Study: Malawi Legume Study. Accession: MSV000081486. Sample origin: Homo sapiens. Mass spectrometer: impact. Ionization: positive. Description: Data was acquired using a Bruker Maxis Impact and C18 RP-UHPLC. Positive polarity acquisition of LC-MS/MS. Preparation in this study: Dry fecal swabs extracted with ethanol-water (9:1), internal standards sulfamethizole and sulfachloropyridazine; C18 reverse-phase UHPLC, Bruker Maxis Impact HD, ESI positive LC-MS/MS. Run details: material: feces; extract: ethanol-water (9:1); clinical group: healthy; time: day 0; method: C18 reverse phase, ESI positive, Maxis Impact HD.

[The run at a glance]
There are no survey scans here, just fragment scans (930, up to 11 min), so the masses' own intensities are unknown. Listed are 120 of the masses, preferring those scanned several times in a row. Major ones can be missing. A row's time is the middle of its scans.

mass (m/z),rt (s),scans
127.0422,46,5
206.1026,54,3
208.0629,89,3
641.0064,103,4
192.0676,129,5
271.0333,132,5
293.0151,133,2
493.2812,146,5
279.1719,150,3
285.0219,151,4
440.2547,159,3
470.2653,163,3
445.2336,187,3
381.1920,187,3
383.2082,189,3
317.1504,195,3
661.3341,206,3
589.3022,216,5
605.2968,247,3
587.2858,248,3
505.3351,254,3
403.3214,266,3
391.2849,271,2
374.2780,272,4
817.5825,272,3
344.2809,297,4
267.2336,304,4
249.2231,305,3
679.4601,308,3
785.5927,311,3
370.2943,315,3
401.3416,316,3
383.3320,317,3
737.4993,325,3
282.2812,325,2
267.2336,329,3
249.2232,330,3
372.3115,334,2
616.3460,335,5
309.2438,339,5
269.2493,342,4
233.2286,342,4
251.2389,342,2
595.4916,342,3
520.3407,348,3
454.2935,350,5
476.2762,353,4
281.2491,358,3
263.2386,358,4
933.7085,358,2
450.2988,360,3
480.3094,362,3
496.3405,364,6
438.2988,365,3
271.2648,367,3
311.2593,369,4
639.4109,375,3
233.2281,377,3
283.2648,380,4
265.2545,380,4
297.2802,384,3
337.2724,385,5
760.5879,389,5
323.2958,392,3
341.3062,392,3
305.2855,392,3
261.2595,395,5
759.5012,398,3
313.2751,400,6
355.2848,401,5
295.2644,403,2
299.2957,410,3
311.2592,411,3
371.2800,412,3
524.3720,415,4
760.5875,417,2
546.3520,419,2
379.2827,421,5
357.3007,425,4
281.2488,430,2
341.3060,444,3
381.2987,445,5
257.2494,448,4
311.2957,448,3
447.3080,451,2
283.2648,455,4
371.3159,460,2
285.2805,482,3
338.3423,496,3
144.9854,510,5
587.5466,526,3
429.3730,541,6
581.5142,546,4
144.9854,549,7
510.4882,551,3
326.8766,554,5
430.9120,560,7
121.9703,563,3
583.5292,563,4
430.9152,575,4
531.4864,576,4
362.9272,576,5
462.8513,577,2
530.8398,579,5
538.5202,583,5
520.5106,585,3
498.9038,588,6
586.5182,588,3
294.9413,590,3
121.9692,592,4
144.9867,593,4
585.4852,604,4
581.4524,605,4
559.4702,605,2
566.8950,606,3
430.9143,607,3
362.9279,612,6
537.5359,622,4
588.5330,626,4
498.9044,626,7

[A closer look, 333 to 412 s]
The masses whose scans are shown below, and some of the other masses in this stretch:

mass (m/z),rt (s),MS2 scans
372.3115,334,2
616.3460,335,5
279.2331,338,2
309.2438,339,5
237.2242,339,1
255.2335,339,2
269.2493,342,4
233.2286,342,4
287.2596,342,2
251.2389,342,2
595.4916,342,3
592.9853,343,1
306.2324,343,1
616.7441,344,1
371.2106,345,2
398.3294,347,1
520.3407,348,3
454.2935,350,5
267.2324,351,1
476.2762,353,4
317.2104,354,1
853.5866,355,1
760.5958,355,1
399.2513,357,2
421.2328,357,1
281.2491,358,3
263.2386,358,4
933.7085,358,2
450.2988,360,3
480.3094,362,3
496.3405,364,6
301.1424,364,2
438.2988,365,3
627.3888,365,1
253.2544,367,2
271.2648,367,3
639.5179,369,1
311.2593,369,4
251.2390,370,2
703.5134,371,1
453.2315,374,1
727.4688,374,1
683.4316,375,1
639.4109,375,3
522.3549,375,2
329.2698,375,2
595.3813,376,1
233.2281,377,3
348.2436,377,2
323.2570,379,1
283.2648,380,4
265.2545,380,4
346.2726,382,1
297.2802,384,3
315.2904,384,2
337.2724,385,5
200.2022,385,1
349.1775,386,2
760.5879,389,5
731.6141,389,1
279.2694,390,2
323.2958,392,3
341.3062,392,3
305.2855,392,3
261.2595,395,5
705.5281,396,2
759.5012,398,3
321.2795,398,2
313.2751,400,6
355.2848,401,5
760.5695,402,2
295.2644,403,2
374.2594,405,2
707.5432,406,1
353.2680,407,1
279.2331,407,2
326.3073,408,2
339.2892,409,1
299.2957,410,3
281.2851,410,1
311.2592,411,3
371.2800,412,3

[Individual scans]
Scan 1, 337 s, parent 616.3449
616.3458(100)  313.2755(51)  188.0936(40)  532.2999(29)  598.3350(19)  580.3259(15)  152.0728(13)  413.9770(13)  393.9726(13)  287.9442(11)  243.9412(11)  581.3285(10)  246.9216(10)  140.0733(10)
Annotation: C27H55NO12P+; most likely C27H54NO12P as [M+H]+. No structure assigned.

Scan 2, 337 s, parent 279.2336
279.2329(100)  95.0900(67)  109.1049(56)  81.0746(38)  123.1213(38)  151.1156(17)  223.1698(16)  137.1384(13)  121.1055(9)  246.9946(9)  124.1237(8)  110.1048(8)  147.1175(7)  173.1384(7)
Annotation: The ion is C18H31O2+. Some main peaks are unassigned, so the spectrum may be mixed.

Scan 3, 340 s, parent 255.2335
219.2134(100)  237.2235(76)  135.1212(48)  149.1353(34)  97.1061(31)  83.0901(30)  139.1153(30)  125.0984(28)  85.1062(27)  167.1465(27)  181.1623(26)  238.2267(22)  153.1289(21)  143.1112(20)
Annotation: Best ion formula, uncertain: C16H31O2+. A better scan would help confirm this. Some main peaks are unassigned, so the spectrum may be mixed.

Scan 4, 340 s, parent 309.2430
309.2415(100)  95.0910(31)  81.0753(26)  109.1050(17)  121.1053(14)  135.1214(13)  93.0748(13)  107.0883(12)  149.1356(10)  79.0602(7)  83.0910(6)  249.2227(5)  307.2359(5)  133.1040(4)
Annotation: The ion is C19H33O3+. A better scan would help confirm this. Some main peaks are unassigned, so the spectrum may be mixed.

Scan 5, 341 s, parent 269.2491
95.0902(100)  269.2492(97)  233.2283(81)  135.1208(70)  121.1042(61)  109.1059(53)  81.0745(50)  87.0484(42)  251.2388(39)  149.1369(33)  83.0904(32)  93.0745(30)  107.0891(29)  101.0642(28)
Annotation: The ion is C17H33O2+. Some main peaks are unassigned, so the spectrum may be mixed.

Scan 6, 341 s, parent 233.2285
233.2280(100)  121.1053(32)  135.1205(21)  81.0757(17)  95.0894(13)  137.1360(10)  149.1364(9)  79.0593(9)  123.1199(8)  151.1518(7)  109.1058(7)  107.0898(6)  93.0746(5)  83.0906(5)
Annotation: Best ion formula, uncertain: C17H29+. A better scan would help confirm this.

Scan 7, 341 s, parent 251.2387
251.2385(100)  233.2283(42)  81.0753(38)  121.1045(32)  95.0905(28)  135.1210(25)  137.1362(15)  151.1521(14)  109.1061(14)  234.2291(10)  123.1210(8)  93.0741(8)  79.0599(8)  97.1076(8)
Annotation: The ion is C17H31O+. A better scan would help confirm this. Some main peaks are unassigned, so the spectrum may be mixed.

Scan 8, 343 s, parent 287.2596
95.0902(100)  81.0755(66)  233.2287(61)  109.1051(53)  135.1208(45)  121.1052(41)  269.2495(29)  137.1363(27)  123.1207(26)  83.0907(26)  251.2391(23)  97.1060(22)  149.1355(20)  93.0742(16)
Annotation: Best ion formula, uncertain: C17H35O3+. Another ion of the same compound would help confirm this. Some main peaks are unassigned, so the spectrum may be mixed.

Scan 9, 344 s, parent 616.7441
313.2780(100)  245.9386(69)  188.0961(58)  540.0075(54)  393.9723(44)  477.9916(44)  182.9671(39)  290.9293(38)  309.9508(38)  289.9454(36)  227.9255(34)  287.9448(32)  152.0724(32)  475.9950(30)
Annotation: Reads as inorganic or metal-containing ion. A better scan would help confirm this. (p = 0.77)

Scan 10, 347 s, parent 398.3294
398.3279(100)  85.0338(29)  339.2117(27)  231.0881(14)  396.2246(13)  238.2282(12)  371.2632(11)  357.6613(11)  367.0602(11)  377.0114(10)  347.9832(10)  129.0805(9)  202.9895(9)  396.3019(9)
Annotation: Best ion formula, uncertain: C23H44NO4+. A better scan would help confirm this. Some main peaks are unassigned, so the spectrum may be mixed.

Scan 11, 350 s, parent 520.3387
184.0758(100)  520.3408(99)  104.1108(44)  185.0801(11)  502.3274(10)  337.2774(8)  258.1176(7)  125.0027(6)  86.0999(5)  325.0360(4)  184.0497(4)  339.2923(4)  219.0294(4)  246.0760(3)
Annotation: C26H51NO7P+; most likely C26H50NO7P as [M+H]+. No structure assigned. (p = 0.93). Class: Glycerophospholipids.
Peaks:
  184.0758 C12H10NO+
  502.3274 C26H49NO6P+
  520.3408 precursor

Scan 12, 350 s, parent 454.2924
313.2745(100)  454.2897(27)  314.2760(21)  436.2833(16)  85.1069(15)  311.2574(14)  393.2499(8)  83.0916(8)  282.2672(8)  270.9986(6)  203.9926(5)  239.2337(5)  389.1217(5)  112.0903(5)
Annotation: [M+H]+ of LPE 16:0, C21H44NO7P (rule-based lipid annotation). The spectrum gives chain length, not branching or attachment site.
Peaks:
  311.2574 C19H35O3+
  313.2745 C19H37O3+
  436.2833 C21H43NO6P+
  454.2897 precursor

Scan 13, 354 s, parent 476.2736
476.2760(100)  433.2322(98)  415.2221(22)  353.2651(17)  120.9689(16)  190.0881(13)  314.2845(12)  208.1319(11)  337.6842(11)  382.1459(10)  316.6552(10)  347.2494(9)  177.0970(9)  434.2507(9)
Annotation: Elutes with scan 12, and together they fit one molecule, C21H44NO7P, as [M+H]+ there and [M+Na]+ here. Tentatively the lipid LPE 16:0 (C21H44NO7P, [M+Na]+). (p = 0.58).
Peaks:
  120.9689 C2H2O4P+
  353.2651 C19H38NaO4+
  415.2221 C19H37NaO6P+
  433.2322 C19H39NaO7P+
  476.2760 precursor

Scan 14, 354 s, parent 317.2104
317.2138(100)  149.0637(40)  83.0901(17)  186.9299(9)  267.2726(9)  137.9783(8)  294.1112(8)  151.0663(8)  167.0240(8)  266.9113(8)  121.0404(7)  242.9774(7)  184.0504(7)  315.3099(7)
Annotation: Best ion formula, uncertain: C20H29O3+. A better scan would help confirm this.

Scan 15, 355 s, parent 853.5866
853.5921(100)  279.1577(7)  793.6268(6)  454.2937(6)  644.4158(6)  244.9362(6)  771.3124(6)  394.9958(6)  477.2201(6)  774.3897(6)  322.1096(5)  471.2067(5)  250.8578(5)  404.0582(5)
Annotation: The ion is C42H86NaO15+. Another ion of the same compound would help confirm this.

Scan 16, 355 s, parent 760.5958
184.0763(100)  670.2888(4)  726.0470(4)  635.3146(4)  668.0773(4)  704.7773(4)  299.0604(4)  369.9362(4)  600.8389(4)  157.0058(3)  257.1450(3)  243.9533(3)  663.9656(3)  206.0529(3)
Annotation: Tentatively the lipid SM 36:3;O3 (C41H79N2O7P, [M+NH4]+). (p = 0.58).
Peaks:
  184.0763 C12H10NO+

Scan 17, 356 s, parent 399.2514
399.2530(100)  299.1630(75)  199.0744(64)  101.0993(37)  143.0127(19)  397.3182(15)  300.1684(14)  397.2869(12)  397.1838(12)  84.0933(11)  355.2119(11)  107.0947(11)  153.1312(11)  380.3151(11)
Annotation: Likely Tri(butoxyethyl)phosphate, CCCCOCCOP(=O)(OCCOCCCC)OCCOCCCC or a close isomer (C18H39O7P, [M+H]+).

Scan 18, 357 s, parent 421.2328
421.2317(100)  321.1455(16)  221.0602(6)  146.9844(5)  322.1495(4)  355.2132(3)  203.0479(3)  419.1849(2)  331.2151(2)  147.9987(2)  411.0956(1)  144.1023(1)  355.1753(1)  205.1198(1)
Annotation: Elutes with scan 17, and together they fit one molecule, C18H39O7P, as [M+H]+ there and [M+Na]+ here. Likely Tri(butoxyethyl)phosphate, CCCCOCCOP(=O)(OCCOCCCC)OCCOCCCC (C18H39O7P, [M+Na]+). (p = 0.80).
Peaks:
  146.9844 C4H4O4P+
  321.1455 C12H27NaO6P+
  421.2317 precursor
Candidates for C18H39O7P [M+Na]+, with the chance of each:
  Tri(butoxyethyl)phosphate, CCCCOCCOP(=O)(OCCOCCCC)OCCOCCCC 0.83
  tris[2-(2-methylpropoxy)ethyl] phosphate, CC(C)COCCOP(=O)(OCCOCC(C)C)OCCOCC(C)C 0.08
  other 0.09

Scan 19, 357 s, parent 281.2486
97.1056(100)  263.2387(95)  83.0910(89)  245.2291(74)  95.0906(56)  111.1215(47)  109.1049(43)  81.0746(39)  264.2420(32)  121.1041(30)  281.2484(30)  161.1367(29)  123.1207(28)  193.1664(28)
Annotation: The ion is C18H33O2+. A better scan would help confirm this. Some main peaks are unassigned, so the spectrum may be mixed.

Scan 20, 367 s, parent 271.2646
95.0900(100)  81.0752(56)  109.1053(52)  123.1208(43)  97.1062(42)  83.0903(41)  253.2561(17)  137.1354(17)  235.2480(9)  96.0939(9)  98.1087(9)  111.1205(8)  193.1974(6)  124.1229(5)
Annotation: Best ion formula, uncertain: C17H35O2+. A better scan would help confirm this. Some main peaks are unassigned, so the spectrum may be mixed.

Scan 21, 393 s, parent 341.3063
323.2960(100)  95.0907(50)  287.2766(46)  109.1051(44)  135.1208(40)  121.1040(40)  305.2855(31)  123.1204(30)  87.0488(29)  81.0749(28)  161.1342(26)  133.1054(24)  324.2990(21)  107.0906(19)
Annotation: Best ion formula, uncertain: C21H41O3+. Some main peaks are unassigned, so the spectrum may be mixed.

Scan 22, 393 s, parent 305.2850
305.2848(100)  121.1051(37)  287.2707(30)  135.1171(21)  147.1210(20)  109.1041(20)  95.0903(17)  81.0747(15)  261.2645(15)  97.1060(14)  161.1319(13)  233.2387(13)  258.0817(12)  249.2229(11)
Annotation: Best ion formula, uncertain: C21H37O+.

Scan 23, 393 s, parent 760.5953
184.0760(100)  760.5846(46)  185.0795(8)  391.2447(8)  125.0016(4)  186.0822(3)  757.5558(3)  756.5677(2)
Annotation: Tentatively the lipid SM 36:3;O3 (C41H79N2O7P, [M+NH4]+). A better scan would help confirm this. (p = 0.56).
Peaks:
  184.0760 C12H10NO+

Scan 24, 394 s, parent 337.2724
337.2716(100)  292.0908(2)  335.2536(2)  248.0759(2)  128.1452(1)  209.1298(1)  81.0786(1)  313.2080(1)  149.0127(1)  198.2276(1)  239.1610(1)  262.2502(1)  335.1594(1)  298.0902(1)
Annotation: Best ion formula, uncertain: C21H37O3+. A better scan would help confirm this.

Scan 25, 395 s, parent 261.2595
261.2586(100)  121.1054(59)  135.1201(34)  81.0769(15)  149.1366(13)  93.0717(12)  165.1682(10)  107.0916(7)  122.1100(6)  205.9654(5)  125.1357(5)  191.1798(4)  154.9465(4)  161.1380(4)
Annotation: The ion is C19H33+. A better scan would help confirm this. Some main peaks are unassigned, so the spectrum may be mixed.

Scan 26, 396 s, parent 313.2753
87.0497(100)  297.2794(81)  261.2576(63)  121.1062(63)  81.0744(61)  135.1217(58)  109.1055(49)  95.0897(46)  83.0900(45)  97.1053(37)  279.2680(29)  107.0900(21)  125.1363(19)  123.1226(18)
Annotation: Best ion formula, uncertain: C19H37O3+. Some main peaks are unassigned, so the spectrum may be mixed.

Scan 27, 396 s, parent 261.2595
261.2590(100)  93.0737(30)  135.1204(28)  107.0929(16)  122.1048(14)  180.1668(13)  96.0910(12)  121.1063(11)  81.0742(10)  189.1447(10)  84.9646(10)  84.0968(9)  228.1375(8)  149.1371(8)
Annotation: The ion is C19H33+. A better scan would help confirm this. Some main peaks are unassigned, so the spectrum may be mixed.

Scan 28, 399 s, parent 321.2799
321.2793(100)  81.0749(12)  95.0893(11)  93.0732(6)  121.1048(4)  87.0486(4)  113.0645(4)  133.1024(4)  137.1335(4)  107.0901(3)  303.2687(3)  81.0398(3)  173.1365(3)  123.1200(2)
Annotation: The ion is C21H37O2+.

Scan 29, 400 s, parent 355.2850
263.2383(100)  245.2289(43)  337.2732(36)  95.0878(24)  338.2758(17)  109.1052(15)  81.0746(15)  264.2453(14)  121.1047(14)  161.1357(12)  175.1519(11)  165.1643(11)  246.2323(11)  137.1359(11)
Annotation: The ion is C21H39O4+. A better scan would help confirm this.

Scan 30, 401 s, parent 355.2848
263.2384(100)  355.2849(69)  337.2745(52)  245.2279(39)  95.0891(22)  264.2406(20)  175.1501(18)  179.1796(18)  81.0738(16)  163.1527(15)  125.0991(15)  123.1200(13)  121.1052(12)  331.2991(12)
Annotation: Likely the lipid MG 18:2 (C21H38O4, [M+H]+). (p = 0.88).
Peaks:
  179.1796 C13H23+
  245.2279 C18H29+
  263.2384 C18H31O+
  337.2745 C21H37O3+
  355.2849 precursor

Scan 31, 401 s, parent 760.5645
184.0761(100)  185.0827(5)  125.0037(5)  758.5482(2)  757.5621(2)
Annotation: Best ion formula, uncertain: C40H79N3O8P+. (p = 0.70).
Peaks:
  184.0761 C12H10NO+
Candidates for C40H79N3O8P [M+H]+, with the chance of each:
  CCCCCCCCCCCCCCCC(=O)OCC(COP(=O)(O)OCC[N+](C)(C)C)OC(=O)CCCCCCCCCCC1(CCCC)N=N1 0.13
  CCCCCCCCCCCCCC(=O)OCC(COP(=O)(O)OCC[N+](C)(C)C)OC(=O)CCCCC1(CCCCCCCCCCCC)N=N1 0.06
  CCCCCCCCCCCCCCCC(=O)OCC(COP(=O)(O)OCC[N+](C)(C)C)OC(=O)CCCCC1(CCCCCCCCCC)N=N1 0.05
  CCCCCCCCCCCCCC(=O)OCC(COP(=O)(O)OCC[N+](C)(C)C)OC(=O)CCCCCCCCCCCCC1(CCCC)N=N1 0.05
  other 0.71

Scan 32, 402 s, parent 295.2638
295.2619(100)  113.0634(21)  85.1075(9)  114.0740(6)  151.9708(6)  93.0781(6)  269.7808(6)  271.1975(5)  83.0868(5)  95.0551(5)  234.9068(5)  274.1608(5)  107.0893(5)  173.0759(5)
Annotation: The ion is C19H35O2+. A better scan would help confirm this.

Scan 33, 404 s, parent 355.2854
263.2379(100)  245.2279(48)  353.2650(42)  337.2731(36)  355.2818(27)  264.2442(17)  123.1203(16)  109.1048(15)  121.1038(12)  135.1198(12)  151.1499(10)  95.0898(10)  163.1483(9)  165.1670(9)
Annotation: Likely the lipid MG 18:2 (C21H38O4, [M+H]+). (p = 0.88).
Peaks:
  163.1483 C12H19+
  245.2279 C18H29+
  263.2379 C18H31O+
  337.2731 C21H37O3+
  355.2818 precursor

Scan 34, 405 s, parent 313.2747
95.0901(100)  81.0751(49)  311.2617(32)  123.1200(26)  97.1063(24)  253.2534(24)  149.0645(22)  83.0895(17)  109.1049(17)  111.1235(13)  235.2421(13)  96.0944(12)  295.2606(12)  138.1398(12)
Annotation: Best ion formula, uncertain: C19H37O3+. Some main peaks are unassigned, so the spectrum may be mixed.

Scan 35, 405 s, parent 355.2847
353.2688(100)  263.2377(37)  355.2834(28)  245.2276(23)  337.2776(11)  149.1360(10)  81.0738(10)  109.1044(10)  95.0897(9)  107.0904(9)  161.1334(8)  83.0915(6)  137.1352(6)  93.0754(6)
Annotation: The ion is C21H39O4+. A better scan would help confirm this.

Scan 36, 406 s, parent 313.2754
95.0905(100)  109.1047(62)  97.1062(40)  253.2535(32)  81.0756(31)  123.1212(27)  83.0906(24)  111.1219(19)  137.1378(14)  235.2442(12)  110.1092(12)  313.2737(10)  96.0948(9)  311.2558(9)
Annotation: Best ion formula, uncertain: C19H37O3+. A better scan would help confirm this. Some main peaks are unassigned, so the spectrum may be mixed.

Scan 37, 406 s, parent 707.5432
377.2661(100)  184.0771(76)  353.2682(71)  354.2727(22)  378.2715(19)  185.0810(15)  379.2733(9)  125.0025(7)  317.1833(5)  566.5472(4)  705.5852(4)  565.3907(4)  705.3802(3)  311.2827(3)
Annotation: Best ion formula, uncertain: C38H77NO8P+. The selected precursor is its M+1 isotope peak. (p = 0.59)

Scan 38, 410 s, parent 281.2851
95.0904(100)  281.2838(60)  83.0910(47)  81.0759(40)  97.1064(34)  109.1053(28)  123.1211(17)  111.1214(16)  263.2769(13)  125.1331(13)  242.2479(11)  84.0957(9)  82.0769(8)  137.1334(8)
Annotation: Best ion formula, uncertain: C19H37O+. Some main peaks are unassigned, so the spectrum may be mixed.

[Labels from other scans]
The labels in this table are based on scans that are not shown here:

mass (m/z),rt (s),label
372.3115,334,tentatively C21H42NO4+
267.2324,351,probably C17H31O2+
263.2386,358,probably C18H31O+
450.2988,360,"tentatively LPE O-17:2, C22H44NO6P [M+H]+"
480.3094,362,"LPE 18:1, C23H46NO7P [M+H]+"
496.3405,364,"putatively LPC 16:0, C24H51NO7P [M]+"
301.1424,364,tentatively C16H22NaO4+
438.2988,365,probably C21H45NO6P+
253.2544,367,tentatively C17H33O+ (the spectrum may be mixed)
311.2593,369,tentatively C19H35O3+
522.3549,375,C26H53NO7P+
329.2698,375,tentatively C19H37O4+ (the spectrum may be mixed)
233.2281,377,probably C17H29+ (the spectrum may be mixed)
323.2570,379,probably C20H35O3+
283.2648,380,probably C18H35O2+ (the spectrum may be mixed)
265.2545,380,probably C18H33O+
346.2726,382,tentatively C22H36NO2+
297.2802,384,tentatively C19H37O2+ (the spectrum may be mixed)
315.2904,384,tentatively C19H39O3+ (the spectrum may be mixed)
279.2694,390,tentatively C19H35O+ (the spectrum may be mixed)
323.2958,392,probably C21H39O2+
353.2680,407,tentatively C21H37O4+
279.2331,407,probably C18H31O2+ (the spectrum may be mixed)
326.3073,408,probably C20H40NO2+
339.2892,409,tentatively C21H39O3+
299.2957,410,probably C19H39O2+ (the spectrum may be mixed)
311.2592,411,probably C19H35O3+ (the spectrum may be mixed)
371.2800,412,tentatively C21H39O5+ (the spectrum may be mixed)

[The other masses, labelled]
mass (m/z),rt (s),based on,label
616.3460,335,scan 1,probably C27H54NO12P [M+H]+
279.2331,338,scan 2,probably C18H31O2+ (the spectrum may be mixed)
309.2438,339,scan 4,probably C19H33O3+ (the spectrum may be mixed)
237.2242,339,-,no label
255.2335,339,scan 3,tentatively C16H31O2+ (the spectrum may be mixed)
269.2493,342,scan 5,probably C17H33O2+ (the spectrum may be mixed)
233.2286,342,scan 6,tentatively C17H29+
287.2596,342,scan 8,tentatively C17H35O3+ (the spectrum may be mixed)
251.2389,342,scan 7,probably C17H31O+ (the spectrum may be mixed)
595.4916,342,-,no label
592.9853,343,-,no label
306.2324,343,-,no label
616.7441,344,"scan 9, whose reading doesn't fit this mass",no label
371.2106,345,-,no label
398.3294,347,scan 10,tentatively C23H44NO4+ (the spectrum may be mixed)
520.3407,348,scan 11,probably C26H50NO7P [M+H]+
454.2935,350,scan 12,"LPE 16:0, C21H44NO7P [M+H]+"
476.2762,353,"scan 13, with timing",probably [M+Na]+ of the molecule that gives 454.2935 (LPE 16:0)
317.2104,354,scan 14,tentatively C20H29O3+
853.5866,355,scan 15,probably C42H86NaO15+
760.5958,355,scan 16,"tentatively SM 36:3;O3, C41H79N2O7P [M+NH4]+"
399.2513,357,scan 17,"likely Tri(butoxyethyl)phosphate or an isomer, C18H39O7P [M+H]+, usually a lab contaminant"
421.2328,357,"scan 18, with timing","probably [M+Na]+ of the molecule that gives 399.2513 (likely Tri(butoxyethyl)phosphate or an isomer), usually a lab contaminant"
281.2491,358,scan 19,probably C18H33O2+ (the spectrum may be mixed)
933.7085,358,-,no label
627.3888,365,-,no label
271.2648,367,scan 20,tentatively C17H35O2+ (the spectrum may be mixed)
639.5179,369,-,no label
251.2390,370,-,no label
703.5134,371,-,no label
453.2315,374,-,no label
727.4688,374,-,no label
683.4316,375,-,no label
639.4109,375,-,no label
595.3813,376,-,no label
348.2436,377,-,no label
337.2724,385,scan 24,tentatively C21H37O3+
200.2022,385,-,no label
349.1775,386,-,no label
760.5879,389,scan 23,"tentatively SM 36:3;O3, C41H79N2O7P [M+NH4]+"
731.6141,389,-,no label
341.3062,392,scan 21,tentatively C21H41O3+ (the spectrum may be mixed)
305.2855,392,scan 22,tentatively C21H37O+
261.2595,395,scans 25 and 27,probably C19H33+ (the spectrum may be mixed)
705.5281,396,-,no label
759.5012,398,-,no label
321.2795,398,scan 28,probably C21H37O2+
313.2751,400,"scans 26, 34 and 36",tentatively C19H37O3+ (the spectrum may be mixed)
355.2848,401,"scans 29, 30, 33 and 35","likely MG 18:2, C21H38O4 [M+H]+"
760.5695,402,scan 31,tentatively C40H79N3O8P+
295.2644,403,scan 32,probably C19H35O2+
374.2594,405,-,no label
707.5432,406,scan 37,perhaps an isotope peak of C38H77NO8P+
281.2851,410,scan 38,tentatively C19H37O+ (the spectrum may be mixed)

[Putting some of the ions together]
- At 350 s, 2 masses probably come from one molecule, LPE 16:0 (C21H44NO7P): 454.2935 [M+H]+ and 476.2762 [M+Na]+.
- At 357 s, 2 masses probably come from one molecule, likely Tri(butoxyethyl)phosphate or an isomer (C18H39O7P), usually a lab contaminant: 399.2513 [M+H]+ and 421.2328 [M+Na]+.